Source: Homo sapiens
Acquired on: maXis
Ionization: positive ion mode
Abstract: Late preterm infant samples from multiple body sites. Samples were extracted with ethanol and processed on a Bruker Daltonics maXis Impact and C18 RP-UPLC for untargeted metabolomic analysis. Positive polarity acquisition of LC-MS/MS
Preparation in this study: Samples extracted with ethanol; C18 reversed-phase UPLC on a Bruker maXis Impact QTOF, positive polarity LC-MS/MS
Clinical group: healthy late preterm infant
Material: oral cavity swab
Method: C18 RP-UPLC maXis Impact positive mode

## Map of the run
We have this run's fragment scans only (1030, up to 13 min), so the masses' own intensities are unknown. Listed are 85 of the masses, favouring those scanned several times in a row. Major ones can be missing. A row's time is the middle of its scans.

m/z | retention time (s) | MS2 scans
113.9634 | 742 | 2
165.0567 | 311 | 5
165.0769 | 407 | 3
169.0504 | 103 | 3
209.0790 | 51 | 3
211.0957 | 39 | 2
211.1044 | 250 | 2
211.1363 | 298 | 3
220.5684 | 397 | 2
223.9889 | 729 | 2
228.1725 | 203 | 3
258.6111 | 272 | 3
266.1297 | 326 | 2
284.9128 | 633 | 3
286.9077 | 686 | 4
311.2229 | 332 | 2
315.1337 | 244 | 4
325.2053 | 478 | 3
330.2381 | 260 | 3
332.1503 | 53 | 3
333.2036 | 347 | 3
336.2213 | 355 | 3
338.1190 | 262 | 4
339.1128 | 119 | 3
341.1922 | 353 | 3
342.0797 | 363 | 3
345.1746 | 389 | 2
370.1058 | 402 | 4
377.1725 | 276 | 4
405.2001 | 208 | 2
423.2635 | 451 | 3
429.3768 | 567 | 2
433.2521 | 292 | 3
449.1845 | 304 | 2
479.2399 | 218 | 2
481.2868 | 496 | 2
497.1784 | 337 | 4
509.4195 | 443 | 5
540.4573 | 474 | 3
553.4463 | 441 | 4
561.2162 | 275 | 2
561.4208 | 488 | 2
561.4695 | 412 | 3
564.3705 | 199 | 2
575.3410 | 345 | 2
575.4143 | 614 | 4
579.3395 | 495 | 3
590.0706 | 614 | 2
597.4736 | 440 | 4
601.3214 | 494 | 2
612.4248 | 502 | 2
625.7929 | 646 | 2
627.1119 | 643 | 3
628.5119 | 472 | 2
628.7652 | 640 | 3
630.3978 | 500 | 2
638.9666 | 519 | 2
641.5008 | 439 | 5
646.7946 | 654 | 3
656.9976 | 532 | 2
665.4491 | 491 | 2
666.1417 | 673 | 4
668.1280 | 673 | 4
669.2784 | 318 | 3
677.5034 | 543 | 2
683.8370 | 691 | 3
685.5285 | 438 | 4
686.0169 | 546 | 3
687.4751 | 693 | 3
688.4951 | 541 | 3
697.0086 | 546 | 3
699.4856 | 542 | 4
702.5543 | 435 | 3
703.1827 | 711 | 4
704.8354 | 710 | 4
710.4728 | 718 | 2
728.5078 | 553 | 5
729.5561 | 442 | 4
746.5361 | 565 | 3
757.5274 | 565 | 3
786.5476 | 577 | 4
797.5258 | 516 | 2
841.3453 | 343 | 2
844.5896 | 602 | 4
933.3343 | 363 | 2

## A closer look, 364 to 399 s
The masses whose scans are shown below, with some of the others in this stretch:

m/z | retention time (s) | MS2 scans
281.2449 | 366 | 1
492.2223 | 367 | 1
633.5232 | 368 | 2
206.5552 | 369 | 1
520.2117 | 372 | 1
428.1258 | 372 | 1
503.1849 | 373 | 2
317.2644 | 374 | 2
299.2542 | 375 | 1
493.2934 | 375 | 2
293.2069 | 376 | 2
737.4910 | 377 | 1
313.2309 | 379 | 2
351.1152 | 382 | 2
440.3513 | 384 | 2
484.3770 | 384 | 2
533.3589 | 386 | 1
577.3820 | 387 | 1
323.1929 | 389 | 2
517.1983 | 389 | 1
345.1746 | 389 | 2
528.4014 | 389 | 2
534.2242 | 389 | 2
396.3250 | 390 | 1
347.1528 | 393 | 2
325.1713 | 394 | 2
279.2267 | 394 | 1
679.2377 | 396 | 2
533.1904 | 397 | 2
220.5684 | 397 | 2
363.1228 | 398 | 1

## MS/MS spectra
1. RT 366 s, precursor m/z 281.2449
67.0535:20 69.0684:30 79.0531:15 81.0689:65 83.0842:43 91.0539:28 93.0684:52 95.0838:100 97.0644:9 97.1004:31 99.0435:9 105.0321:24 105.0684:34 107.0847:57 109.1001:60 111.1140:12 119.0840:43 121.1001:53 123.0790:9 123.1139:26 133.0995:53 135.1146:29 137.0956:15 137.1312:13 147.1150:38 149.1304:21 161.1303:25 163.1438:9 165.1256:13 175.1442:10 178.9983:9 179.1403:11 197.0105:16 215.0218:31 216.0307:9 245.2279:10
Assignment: Formula candidates: C18H33O2+ 0.50. If C18H33O2+: peaks explained: 245.2279 C18H29+, 137.1312 C10H17+, 137.0956 C9H13O+, 123.0790 C8H11O+, 121.1001 C9H13+, 119.0840 C9H11+, 109.1001 C8H13+, 107.0847 C8H11+, 105.0684 C8H9+, 99.0435 C5H7O2+, 97.1004 C7H13+, 97.0644 C6H9O+, 95.0838 C7H11+, 93.0684 C7H9+, 91.0539 C7H7+, 83.0842 C6H11+, 81.0689 C6H9+, 79.0531 C6H7+, 69.0684 C5H9+, 67.0535 C5H7+. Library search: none.

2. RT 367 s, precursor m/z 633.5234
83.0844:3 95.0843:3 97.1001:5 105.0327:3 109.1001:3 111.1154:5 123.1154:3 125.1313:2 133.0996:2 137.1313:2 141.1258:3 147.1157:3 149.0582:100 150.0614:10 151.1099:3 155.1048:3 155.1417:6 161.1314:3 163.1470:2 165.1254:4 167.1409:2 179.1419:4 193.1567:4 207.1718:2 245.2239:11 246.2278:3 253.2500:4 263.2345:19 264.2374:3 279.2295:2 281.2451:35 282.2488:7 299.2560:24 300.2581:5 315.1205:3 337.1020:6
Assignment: Best ion formula, uncertain: C36H73O8+. This scan alone may not settle the call. (p = 0.79).
Annotated peaks: m/z 97.1001 C7H13+; m/z 111.1154 C8H15+; m/z 149.0582 C9H9O2+; m/z 155.1417 C10H19O+; m/z 179.1419 C12H19O+; m/z 245.2239 C18H29+; m/z 263.2345 C18H31O+; m/z 281.2451 C18H33O2+; m/z 299.2560 C18H35O3+

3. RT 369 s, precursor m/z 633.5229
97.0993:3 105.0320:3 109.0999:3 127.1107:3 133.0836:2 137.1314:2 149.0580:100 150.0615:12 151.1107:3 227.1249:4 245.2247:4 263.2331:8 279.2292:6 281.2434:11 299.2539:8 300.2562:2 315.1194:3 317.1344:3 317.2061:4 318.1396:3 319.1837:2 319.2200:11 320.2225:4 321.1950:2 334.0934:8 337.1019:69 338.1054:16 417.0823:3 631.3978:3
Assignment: Best ion formula, uncertain: C36H73O8+. This scan alone may not settle the call. Some main peaks are unassigned, so the spectrum may be mixed.

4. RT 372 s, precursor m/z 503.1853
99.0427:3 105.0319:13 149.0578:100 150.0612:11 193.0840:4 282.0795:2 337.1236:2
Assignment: Best ion formula, uncertain: C26H31O10+. This scan alone may not settle the call. Some main peaks are unassigned, so the spectrum may be mixed.

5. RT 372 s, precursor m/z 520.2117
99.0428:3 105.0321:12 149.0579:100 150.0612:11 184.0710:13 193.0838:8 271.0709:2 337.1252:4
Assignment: Best ion formula, uncertain: C26H34NO10+. This scan alone may not settle the call. Some main peaks are unassigned, so the spectrum may be mixed.

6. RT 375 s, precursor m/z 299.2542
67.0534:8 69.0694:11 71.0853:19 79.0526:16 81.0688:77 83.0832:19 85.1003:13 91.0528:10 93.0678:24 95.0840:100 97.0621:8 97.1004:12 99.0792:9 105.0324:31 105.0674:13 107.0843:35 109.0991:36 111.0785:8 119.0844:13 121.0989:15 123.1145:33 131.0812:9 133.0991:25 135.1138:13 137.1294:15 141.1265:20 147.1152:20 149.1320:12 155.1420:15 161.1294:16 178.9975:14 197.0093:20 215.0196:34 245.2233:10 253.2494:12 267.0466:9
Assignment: Mass differences fit CH2O2 to 253.2494. By mass alone: 97.1004 C7H13+, 85.1003 C6H13+, 71.0853 C5H11+, 69.0694 C5H9+. No confident formula. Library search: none.

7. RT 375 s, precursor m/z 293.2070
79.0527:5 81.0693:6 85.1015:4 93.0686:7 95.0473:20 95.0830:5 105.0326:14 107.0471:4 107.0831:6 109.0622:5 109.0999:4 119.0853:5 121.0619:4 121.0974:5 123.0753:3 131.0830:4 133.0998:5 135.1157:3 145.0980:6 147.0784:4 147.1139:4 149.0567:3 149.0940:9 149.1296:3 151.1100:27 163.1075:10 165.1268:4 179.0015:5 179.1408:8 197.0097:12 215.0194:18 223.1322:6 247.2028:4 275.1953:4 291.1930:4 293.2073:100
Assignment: Mass differences fit H2O to 275.1953, CH2O2 to 247.2028. By mass alone: 85.1015 C6H13+. No confident formula. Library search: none.

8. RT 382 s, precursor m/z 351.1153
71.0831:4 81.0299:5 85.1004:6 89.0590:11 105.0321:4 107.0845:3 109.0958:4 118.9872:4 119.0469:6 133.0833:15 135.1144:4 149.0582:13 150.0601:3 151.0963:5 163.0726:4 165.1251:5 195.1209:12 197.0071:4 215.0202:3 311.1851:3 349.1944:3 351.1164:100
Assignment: By mass alone: 89.0590 C4H9O2+, 85.1004 C6H13+. No confident formula. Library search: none.

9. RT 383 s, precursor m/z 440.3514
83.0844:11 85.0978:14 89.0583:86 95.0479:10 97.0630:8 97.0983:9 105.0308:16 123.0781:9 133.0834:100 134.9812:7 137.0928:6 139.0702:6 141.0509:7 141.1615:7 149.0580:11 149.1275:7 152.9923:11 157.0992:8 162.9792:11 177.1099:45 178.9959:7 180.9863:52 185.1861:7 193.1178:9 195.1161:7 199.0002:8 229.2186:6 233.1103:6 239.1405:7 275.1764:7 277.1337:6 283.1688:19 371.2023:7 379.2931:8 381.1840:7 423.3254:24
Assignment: Mass differences fit NH3 to 423.3254. By mass alone: 89.0583 C4H9O2+, 83.0844 C6H11+. No confident formula. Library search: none.

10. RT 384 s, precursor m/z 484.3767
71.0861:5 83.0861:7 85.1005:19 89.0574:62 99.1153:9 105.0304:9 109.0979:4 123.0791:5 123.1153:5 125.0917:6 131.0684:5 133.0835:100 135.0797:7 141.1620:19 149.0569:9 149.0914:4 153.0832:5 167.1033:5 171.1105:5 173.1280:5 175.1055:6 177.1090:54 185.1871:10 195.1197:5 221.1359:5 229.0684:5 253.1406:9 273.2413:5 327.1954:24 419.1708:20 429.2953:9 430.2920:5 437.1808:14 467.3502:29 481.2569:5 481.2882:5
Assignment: Mass differences fit NH3 to 467.3502. By mass alone: 99.1153 C7H15+, 85.1005 C6H13+, 83.0861 C6H11+. No confident formula. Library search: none.

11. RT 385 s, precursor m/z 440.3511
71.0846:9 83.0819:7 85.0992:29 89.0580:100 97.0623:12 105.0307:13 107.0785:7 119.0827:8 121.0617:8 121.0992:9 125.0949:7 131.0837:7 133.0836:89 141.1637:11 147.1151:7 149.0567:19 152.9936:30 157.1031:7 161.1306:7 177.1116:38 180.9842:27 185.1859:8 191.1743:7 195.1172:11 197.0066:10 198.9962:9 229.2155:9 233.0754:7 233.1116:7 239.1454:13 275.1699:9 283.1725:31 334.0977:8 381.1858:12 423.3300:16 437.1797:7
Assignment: By mass alone: 141.1637 C10H21+, 89.0580 C4H9O2+, 71.0846 C5H11+. No confident formula. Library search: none.

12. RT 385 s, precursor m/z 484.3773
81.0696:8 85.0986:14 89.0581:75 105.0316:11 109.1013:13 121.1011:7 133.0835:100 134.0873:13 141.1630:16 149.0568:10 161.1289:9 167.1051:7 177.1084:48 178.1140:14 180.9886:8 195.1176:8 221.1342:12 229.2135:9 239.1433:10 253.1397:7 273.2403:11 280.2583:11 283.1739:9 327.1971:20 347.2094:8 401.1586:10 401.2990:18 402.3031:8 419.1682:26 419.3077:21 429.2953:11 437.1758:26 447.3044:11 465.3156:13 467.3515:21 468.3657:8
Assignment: Mass differences fit NH3 to 467.3515. By mass alone: 141.1630 C10H21+, 89.0581 C4H9O2+. No confident formula. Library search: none.

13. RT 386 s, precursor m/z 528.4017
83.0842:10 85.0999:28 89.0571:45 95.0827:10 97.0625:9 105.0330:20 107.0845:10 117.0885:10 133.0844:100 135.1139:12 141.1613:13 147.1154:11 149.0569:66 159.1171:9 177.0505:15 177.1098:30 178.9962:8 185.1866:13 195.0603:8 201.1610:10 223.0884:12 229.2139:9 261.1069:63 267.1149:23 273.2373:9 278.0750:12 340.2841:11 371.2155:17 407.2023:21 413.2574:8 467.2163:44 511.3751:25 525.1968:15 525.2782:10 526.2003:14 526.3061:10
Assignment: Mass differences fit NH3 to 511.3751. By mass alone: 85.0999 C6H13+, 83.0842 C6H11+. No confident formula. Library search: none.

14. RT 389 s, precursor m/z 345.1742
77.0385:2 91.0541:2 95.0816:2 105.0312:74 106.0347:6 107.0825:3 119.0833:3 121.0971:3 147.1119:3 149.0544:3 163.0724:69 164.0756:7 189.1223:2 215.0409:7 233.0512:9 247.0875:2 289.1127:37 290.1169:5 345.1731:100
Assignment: Best ion formula, uncertain: C20H25O5+. This spectrum alone may not be enough to confirm it. Some main peaks are unassigned, so the spectrum may be mixed.

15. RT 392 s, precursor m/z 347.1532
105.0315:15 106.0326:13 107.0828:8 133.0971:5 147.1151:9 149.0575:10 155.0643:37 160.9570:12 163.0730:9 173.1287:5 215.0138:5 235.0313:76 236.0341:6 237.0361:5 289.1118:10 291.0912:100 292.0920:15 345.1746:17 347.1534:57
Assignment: Mass differences fit C4H8 to 291.0912. Formula candidates: C17H23N4O2S+ 0.22. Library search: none.

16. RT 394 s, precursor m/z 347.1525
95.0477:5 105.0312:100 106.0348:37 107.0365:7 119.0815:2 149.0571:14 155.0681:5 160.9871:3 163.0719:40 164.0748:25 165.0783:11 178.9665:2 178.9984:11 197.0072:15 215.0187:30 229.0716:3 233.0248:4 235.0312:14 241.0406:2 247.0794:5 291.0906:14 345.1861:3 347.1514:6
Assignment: Best ion formula, uncertain: C19H23O6+. This spectrum alone may not be enough to confirm it. Some main peaks are unassigned, so the spectrum may be mixed.

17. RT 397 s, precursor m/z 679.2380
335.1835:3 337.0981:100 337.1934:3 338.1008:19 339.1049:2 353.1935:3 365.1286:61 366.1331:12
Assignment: Formula candidates: C36H39O13+ 0.21; C34H40NaO13+ 0.21; C29H43O18+ 0.09. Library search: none.

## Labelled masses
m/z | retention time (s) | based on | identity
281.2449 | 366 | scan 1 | no label
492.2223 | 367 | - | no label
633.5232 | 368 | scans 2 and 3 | tentatively C36H73O8+
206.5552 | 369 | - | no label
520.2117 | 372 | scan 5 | tentatively C26H34NO10+ (the spectrum may be mixed)
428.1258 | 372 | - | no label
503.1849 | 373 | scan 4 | tentatively C26H31O10+ (the spectrum may be mixed)
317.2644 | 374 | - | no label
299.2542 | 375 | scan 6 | no label
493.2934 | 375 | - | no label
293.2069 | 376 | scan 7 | no label
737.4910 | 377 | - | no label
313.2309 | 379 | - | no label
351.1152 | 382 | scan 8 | no label
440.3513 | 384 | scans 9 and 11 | no label
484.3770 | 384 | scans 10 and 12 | no label
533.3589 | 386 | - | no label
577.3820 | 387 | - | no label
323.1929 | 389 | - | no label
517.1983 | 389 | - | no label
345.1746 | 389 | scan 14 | tentatively C20H25O5+ (the spectrum may be mixed)
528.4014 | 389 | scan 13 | no label
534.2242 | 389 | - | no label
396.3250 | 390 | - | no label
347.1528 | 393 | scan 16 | tentatively C19H23O6+ (the spectrum may be mixed)
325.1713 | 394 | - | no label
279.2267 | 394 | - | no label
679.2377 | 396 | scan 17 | no label
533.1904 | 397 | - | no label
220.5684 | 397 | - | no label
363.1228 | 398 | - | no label